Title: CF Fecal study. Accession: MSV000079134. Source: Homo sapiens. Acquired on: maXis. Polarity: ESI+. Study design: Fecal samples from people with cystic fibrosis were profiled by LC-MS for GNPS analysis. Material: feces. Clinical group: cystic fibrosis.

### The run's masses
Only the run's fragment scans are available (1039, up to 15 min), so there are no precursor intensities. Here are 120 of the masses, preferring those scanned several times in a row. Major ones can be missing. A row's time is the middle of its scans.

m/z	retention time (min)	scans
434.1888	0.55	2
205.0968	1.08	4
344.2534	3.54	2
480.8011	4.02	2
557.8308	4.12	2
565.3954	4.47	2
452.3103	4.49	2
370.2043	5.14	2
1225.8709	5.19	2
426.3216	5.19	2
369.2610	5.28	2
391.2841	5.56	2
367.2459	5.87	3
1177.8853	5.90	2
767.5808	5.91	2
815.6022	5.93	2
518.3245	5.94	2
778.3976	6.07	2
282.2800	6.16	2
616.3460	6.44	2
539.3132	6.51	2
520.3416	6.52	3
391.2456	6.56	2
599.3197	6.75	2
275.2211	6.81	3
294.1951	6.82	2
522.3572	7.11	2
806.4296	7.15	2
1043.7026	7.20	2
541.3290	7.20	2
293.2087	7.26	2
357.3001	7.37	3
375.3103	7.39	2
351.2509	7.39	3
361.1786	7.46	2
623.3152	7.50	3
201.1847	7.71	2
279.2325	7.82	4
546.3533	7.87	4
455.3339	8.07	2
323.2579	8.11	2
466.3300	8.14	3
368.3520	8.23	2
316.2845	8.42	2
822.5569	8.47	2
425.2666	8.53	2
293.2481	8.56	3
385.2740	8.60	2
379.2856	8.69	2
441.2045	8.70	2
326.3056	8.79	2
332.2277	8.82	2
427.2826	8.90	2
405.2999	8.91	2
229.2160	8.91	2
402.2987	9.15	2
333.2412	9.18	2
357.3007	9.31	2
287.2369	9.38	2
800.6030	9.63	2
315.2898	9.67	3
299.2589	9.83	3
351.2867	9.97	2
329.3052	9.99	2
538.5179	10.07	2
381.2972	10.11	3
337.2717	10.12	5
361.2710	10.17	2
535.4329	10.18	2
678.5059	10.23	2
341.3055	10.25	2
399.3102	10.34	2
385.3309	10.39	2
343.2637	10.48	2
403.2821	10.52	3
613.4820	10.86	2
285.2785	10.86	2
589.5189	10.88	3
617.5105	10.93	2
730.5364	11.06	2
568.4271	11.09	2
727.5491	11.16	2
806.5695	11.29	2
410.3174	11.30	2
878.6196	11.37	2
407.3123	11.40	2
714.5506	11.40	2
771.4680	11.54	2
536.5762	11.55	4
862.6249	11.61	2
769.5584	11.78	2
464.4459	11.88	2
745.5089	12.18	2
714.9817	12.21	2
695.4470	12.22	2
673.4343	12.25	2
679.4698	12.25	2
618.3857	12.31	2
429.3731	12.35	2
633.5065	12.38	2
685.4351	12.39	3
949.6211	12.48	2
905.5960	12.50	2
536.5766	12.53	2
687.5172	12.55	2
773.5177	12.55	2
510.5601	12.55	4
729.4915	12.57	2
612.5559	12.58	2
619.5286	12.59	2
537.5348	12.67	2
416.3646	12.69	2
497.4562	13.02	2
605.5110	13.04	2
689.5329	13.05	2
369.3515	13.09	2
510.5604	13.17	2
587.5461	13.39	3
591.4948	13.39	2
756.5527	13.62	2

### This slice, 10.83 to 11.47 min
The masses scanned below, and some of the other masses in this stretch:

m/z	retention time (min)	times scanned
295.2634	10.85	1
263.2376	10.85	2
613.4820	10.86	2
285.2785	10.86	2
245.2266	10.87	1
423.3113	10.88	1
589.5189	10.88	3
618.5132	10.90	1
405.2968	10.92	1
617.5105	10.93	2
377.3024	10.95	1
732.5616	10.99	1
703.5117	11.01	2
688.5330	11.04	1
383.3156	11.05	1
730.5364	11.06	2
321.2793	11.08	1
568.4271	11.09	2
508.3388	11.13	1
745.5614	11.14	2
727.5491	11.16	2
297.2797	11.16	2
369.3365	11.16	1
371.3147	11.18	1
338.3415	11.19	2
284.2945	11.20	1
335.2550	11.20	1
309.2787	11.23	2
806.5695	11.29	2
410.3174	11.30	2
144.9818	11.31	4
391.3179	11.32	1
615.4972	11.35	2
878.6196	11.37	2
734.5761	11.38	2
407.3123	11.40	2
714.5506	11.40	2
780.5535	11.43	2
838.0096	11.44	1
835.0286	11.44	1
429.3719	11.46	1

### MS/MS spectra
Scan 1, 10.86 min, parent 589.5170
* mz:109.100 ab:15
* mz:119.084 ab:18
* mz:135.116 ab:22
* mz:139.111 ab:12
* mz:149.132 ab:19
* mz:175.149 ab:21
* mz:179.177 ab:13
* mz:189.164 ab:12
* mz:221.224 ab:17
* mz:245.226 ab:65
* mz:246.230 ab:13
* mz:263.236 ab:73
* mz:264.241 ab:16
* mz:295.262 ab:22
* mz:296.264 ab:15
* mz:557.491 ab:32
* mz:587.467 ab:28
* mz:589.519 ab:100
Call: Best ion formula, uncertain: C38H69O4+. Estimated probability 0.80.
Assigned peaks:
- 589.519 precursor
- 557.491 C37H65O3+ loss of CH4O
- 295.262 C19H35O2+
- 263.236 C18H31O+
- 245.226 C18H29+
- 189.164 C14H21+
- 149.132 C11H17+
- 139.111 C9H15O+
- 135.116 C10H15+
- 109.100 C8H13+

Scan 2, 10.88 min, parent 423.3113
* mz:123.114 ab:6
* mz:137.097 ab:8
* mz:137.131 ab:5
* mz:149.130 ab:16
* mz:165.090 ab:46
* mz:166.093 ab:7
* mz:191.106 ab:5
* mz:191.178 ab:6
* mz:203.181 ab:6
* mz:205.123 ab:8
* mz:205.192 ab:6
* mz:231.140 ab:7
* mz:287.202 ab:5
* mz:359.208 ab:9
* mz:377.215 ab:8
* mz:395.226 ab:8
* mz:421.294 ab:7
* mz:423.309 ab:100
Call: Best ion formula, uncertain: C25H43O5+.

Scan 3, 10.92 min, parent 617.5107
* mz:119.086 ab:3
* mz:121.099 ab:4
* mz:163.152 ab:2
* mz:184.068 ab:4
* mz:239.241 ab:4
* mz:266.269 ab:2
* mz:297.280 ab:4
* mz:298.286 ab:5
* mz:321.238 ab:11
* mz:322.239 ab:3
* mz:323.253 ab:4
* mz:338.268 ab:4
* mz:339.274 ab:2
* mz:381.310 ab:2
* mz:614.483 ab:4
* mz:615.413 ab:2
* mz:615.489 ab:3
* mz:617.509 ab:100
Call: Ion formula C37H70NaO5+; adduct and structure open. A better scan would help confirm this.

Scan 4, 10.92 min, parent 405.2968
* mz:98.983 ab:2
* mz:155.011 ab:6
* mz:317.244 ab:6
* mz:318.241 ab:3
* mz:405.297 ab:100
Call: Best ion formula, uncertain: C23H42NaO4+. This ion alone may not settle the call.

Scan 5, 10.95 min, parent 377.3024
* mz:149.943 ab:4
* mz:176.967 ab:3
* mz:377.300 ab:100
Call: Ion formula C22H42NaO3+; adduct and structure open. This ion alone may not settle the call.

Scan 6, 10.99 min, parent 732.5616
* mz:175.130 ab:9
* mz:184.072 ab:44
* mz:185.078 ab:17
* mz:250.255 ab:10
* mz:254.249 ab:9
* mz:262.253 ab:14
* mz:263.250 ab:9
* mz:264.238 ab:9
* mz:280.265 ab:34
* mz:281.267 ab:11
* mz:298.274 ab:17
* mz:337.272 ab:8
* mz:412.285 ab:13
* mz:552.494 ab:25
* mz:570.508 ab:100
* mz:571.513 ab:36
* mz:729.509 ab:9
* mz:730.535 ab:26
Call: Mass differences fit C6H10O5 to 570.508.

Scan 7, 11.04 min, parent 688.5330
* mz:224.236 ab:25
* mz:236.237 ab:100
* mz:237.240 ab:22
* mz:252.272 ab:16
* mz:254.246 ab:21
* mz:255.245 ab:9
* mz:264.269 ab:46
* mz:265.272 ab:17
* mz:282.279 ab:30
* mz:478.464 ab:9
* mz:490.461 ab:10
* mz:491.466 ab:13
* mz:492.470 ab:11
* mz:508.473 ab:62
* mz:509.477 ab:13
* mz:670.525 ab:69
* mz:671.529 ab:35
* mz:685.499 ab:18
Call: A weak lead: HexCer 32:1;O3, C38H73NO9, [M+H]+. Estimated probability 0.65.
Assigned peaks:
- 670.525 C38H72NO8+ loss of H2O
- 508.473 C32H62NO3+
- 492.470 C36H60+•
- 490.461 C32H60NO2+
- 478.464 C31H60NO2+
- 282.279 C18H36NO+
- 264.269 C18H34N+
- 254.246 C16H32NO+
- 236.237 C16H30N+
- 224.236 C15H30N+

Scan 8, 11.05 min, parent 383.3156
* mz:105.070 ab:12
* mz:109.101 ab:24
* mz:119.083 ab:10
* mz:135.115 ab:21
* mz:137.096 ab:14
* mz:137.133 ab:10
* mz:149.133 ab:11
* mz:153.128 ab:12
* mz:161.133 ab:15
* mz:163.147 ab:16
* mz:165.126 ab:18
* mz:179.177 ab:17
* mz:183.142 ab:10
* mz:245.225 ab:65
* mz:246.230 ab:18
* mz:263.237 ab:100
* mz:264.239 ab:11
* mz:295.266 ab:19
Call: Best ion formula, uncertain: C23H43O4+. Estimated probability 0.90. Likely class: Fatty Acyls. Possibly formed in the source.
Assigned peaks:
- 263.237 C18H31O+
- 165.126 C11H17O+
- 163.147 C12H19+
- 161.133 C12H17+
- 153.128 C10H17O+
- 149.133 C11H17+
- 137.133 C10H17+
- 137.096 C9H13O+
- 109.101 C8H13+
- 105.070 C8H9+

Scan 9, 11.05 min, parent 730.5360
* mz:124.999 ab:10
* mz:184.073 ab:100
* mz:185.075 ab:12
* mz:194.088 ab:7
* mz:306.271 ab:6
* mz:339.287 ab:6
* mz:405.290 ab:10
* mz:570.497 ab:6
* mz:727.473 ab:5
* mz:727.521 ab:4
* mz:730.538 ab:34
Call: Lipid: PC 32:2 (C40H76NO8P, [M+H]+).
Assigned peaks:
- 730.538 precursor
- 570.497 C34H69NO3P+
- 184.073 C5H15NO4P+
- 124.999 C2H6O4P+

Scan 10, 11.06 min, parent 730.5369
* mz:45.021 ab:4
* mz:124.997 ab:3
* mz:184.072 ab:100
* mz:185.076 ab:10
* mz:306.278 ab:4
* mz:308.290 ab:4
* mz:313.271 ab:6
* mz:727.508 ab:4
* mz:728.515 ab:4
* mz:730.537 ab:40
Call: PC 32:2, C40H76NO8P, [M+H]+; phosphatidylcholine by its class-specific fragments.
Assigned peaks:
- 730.537 precursor
- 313.271 C19H37O3+
- 306.278 C20H36NO+
- 184.072 C5H15NO4P+

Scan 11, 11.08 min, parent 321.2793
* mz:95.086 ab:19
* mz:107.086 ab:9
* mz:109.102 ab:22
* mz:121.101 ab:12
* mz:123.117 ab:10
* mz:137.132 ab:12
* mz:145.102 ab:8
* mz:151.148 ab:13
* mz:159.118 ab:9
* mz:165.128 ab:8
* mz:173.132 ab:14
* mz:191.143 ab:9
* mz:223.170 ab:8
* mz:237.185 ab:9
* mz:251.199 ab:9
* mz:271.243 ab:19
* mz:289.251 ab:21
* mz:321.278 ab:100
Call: C21H37O2+; most likely C21H36O2 as [M+H]+. No structure assigned. Estimated probability 0.96. Likely class: Fatty Acyls.
Assigned peaks:
- 321.278 precursor
- 289.251 C20H33O+ loss of CH4O
- 271.243 C20H31+
- 251.199 C16H27O2+ loss of C5H10
- 237.185 C15H25O2+ loss of C6H12
- 223.170 C14H23O2+ loss of C7H14
- 191.143 C13H19O+
- 173.132 C13H17+
- 165.128 C11H17O+
- 151.148 C11H19+
- 145.102 C11H13+
- 137.132 C10H17+
- 123.117 C9H15+
- 121.101 C9H13+
- 109.102 C8H13+
- 107.086 C8H11+
- 95.086 C7H11+

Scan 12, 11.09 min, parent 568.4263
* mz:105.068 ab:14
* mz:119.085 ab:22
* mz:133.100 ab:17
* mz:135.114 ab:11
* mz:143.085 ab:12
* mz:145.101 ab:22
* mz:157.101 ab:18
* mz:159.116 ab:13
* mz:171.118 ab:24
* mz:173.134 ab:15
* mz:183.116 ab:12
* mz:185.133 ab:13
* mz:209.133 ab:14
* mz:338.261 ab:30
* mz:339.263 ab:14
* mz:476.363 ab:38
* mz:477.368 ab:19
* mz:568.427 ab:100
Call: By mass alone: 159.116 C12H15+, 157.101 C12H13+, 145.101 C11H13+, 143.085 C11H11+, 133.100 C10H13+, 119.085 C9H11+.

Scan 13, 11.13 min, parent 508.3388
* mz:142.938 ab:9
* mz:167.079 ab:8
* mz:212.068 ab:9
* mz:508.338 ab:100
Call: Best ion formula, uncertain: C25H51NO7P+.

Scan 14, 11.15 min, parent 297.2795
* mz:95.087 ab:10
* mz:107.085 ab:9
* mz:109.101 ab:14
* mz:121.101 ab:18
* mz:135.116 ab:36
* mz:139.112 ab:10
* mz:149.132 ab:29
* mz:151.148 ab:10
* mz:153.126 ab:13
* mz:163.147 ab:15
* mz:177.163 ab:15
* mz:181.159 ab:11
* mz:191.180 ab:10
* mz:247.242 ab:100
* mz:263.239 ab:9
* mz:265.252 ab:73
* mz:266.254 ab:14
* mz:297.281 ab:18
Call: C19H37O2+; most likely C19H36O2 as [M+H]+. No structure assigned. Estimated probability 0.96. Likely class: Fatty Acyls.
Assigned peaks:
- 297.281 precursor
- 265.252 C18H33O+ loss of CH4O
- 247.242 C18H31+
- 181.159 C12H21O+
- 163.147 C12H19+
- 151.148 C11H19+
- 149.132 C11H17+
- 139.112 C9H15O+
- 135.116 C10H15+
- 121.101 C9H13+
- 109.101 C8H13+
- 107.085 C8H11+

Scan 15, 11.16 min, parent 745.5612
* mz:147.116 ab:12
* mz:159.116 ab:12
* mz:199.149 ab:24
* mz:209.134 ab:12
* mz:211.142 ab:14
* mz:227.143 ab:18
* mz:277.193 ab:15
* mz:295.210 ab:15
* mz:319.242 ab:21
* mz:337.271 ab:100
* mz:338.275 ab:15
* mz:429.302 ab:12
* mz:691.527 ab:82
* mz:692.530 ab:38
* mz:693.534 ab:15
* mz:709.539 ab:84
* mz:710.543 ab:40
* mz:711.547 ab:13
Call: Mass differences fit 2 H2O to 709.539, 3 H2O to 691.527. By mass alone: 159.116 C12H15+, 147.116 C11H15+.

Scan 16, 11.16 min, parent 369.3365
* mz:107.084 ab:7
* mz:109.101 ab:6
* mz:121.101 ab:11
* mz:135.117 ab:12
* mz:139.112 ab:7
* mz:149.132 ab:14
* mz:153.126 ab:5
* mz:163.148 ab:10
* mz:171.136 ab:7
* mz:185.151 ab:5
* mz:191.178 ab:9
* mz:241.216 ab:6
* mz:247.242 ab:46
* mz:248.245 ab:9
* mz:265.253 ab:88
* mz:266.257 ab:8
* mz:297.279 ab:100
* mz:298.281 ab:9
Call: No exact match. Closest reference: Methyl 12-hydroxyoctadecanoate, CCCCCCC(O)CCCCCCCCCCC(=O)OC ([M+H]+ 315.2894), shifted by +54.0470 (+C4H6). (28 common, 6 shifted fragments) Ion C23H45O3+, neutral C23H44O3. The link is tentative.
Assigned peaks:
- 297.279 C19H37O2+ loss of C4H8O
- 265.253 C18H33O+
- 241.216 C15H29O2+
- 191.178 C14H23+
- 163.148 C12H19+
- 149.132 C11H17+
- 139.112 C9H15O+
- 135.117 C10H15+
- 121.101 C9H13+
- 109.101 C8H13+

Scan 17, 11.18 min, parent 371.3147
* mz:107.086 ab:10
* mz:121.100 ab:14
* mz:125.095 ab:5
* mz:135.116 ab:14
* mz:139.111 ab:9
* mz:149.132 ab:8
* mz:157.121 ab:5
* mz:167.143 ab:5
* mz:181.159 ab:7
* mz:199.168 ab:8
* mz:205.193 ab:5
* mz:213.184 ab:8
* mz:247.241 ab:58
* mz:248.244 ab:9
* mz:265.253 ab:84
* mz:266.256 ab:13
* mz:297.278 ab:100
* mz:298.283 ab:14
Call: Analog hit: Methyl 12-hydroxyoctadecanoate | CCCCCCC(O)CCCCCCCCCCC(=O)OC | [M+H]+ | delta +56.0262 | +C3H4O. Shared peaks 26, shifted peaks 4. Formula C22H42O4, [M+H]+. The link is tentative.
Assigned peaks:
- 297.278 C19H37O2+ loss of C3H6O2
- 265.253 C18H33O+
- 213.184 C13H25O2+
- 199.168 C12H23O2+
- 181.159 C12H21O+
- 167.143 C11H19O+
- 157.121 C9H17O2+
- 149.132 C11H17+
- 139.111 C9H15O+
- 135.116 C10H15+
- 125.095 C8H13O+
- 121.100 C9H13+
- 107.086 C8H11+

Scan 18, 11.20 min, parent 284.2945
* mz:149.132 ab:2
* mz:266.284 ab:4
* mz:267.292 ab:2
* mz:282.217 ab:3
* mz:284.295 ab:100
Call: C18H38NO+; most likely C18H37NO as [M+H]+. No structure assigned. Estimated probability 0.78.
Assigned peaks:
- 284.295 precursor
- 266.284 C18H36N+ loss of H2O
- 149.132 C11H17+

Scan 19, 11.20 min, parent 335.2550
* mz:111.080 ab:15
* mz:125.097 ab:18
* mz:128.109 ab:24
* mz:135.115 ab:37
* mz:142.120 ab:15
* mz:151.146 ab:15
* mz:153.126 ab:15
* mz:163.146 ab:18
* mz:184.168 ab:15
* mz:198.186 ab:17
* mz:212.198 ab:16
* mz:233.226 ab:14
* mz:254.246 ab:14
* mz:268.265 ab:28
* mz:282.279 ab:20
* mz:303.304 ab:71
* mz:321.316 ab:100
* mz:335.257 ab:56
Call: By mass alone: 125.097 C8H13O+.

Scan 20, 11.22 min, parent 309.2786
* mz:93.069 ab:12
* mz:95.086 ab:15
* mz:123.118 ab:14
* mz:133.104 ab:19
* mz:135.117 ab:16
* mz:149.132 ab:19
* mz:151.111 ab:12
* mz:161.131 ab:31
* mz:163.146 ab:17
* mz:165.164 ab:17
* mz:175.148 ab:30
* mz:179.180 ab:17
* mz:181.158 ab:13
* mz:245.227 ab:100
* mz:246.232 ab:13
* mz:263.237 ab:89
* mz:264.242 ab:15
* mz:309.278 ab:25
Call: C20H37O2+; most likely C20H36O2 as [M+H]+. No structure assigned. Estimated probability 0.83. Likely class: Fatty Acyls.
Assigned peaks:
- 309.278 precursor
- 263.237 C18H31O+ loss of C2H6O
- 245.227 C18H29+
- 181.158 C12H21O+
- 179.180 C13H23+
- 165.164 C12H21+
- 161.131 C12H17+
- 151.111 C10H15O+
- 149.132 C11H17+
- 135.117 C10H15+
- 95.086 C7H11+
- 93.069 C7H9+

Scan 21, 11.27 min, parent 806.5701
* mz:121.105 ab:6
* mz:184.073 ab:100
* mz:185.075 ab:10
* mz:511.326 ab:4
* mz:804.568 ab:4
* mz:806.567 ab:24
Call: Level 3: PC 38:6 | C46H80NO8P | [M+H]+.
Assigned peaks:
- 806.567 precursor
- 184.073 C5H15NO4P+

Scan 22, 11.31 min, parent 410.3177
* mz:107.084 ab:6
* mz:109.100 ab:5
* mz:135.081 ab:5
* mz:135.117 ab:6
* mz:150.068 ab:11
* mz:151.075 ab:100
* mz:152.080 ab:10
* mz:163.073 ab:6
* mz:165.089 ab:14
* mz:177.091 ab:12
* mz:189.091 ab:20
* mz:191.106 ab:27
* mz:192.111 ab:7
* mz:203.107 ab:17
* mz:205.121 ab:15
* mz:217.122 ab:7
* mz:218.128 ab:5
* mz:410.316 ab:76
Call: By mass alone: 135.117 C10H15+, 135.081 C9H11O+.

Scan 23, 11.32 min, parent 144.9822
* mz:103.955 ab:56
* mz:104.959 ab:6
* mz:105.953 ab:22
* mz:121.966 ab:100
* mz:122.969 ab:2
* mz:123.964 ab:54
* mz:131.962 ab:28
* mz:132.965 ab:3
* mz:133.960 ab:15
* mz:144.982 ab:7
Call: Reads as inorganic or metal-containing ion. Estimated probability 0.80.

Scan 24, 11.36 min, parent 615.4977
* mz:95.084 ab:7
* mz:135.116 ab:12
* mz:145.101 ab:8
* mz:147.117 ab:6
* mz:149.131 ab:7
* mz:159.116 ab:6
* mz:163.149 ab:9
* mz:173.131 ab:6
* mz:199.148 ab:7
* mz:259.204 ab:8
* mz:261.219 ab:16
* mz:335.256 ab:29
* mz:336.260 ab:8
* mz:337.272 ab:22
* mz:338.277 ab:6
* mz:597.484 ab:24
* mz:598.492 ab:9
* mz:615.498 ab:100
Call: Best ion formula, uncertain: C39H67O5+.
Assigned peaks:
- 615.498 precursor
- 598.492 C39H66O4+•
- 597.484 C39H65O4+ loss of H2O
- 337.272 C21H37O3+
- 335.256 C21H35O3+
- 259.204 C18H27O+
- 199.148 C15H19+
- 173.131 C13H17+
- 159.116 C12H15+
- 147.117 C11H15+
- 145.101 C11H13+
- 135.116 C10H15+

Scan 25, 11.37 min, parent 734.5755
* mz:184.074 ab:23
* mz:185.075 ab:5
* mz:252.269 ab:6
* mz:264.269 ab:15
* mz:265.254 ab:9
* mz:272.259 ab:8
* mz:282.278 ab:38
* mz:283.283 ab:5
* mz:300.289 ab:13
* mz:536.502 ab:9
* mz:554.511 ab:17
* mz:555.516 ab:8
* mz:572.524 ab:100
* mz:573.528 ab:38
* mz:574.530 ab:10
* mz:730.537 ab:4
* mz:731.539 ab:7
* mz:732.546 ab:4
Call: C40H80NO10+; most likely C40H79NO10 as [M+H]+. No structure assigned. Estimated probability 0.98. Likely class: Sphingolipids.
Assigned peaks:
- 572.524 C34H70NO5+
- 554.511 C34H68NO4+
- 536.502 C34H66NO3+
- 300.289 C18H38NO2+
- 282.278 C18H36NO+
- 272.259 C16H34NO2+
- 265.254 C18H33O+
- 264.269 C18H34N+
- 252.269 C17H34N+

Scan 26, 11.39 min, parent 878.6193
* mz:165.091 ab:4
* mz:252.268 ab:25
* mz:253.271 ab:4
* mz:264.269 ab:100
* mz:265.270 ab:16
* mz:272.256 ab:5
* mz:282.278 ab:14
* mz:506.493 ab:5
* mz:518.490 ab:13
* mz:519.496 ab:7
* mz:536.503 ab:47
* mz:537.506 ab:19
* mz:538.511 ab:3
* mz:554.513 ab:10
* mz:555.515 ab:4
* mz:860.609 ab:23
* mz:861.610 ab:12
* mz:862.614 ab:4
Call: A weak lead: Hex2Cer 34:1;O3, C46H87NO14, [M+H]+. Estimated probability 0.89.
Assigned peaks:
- 860.609 C46H86NO13+ loss of H2O
- 554.513 C34H68NO4+
- 536.503 C34H66NO3+
- 518.490 C34H64NO2+
- 506.493 C33H64NO2+
- 282.278 C18H36NO+
- 264.269 C18H34N+
- 252.268 C17H34N+

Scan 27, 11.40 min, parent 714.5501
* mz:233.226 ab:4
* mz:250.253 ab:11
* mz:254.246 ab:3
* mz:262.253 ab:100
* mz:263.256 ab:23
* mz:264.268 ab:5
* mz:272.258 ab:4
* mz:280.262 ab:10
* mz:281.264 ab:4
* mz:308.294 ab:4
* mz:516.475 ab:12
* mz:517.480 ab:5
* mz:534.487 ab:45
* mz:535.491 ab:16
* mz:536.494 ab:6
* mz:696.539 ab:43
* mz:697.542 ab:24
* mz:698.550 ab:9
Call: A weak lead: HexCer 34:2;O3, C40H75NO9, [M+H]+. Estimated probability 0.51.
Assigned peaks:
- 696.539 C40H74NO8+ loss of H2O
- 534.487 C34H64NO3+
- 516.475 C34H62NO2+
- 308.294 C20H38NO+
- 280.262 C18H34NO+
- 264.268 C18H34N+
- 262.253 C18H32N+
- 250.253 C17H32N+

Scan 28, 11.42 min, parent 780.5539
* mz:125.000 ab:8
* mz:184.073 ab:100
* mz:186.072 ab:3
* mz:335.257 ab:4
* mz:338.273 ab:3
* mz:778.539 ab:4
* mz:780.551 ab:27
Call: Lipid: PC 36:5 (C44H78NO8P, [M+H]+). Only the total of carbons and double bonds is known.
Assigned peaks:
- 780.551 precursor
- 335.257 C21H35O3+
- 184.073 C5H15NO4P+
- 125.000 C2H6O4P+

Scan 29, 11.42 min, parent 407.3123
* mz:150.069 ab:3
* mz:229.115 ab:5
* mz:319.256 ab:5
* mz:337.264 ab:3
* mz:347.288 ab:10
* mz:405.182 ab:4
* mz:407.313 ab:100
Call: Best ion formula, uncertain: C23H44NaO4+. This ion alone may not settle the call.

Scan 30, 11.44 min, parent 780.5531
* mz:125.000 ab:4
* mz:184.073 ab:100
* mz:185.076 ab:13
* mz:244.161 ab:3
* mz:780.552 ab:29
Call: [M+H]+ of PC 36:5, C44H78NO8P (rule-based lipid annotation).
Assigned peaks:
- 780.552 precursor
- 184.073 C5H15NO4P+

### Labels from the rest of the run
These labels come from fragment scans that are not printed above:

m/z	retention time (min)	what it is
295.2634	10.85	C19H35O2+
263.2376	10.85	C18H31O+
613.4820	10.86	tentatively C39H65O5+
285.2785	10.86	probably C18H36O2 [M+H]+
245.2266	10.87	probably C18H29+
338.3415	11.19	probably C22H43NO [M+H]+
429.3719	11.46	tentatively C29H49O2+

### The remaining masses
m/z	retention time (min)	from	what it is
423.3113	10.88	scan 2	tentatively C25H43O5+
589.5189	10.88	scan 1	tentatively C38H69O4+
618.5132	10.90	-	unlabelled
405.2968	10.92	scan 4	tentatively C23H42NaO4+
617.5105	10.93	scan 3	probably C37H70NaO5+
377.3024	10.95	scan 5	probably C22H42NaO3+
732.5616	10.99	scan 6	unlabelled
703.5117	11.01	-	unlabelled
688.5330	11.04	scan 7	tentatively HexCer 32:1;O3, C38H73NO9 [M+H]+
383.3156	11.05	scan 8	tentatively C23H43O4+
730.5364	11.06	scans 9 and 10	PC 32:2, C40H76NO8P [M+H]+
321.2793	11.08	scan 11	probably C21H36O2 [M+H]+
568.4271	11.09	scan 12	unlabelled
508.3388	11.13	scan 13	tentatively C25H51NO7P+
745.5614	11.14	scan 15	unlabelled
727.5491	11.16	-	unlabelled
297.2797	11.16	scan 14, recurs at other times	probably C19H36O2 [M+H]+ (perhaps background, or a peak's tail)
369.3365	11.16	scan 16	probably C23H44O3 [M+H]+
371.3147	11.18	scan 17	probably C22H42O4 [M+H]+
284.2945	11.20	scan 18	probably C18H37NO [M+H]+
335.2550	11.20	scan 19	unlabelled
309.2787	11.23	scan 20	probably C20H36O2 [M+H]+
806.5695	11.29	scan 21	PC 38:6, C46H80NO8P [M+H]+
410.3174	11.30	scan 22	unlabelled
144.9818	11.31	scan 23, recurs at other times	probably an inorganic or metal-containing ion (perhaps background, or a peak's tail)
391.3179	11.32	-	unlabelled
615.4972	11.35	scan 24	tentatively C39H67O5+
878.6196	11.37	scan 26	tentatively Hex2Cer 34:1;O3, C46H87NO14 [M+H]+
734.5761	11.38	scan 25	probably C40H79NO10 [M+H]+
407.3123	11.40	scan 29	tentatively C23H44NaO4+
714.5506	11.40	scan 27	tentatively HexCer 34:2;O3, C40H75NO9 [M+H]+
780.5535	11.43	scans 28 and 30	PC 36:5, C44H78NO8P [M+H]+
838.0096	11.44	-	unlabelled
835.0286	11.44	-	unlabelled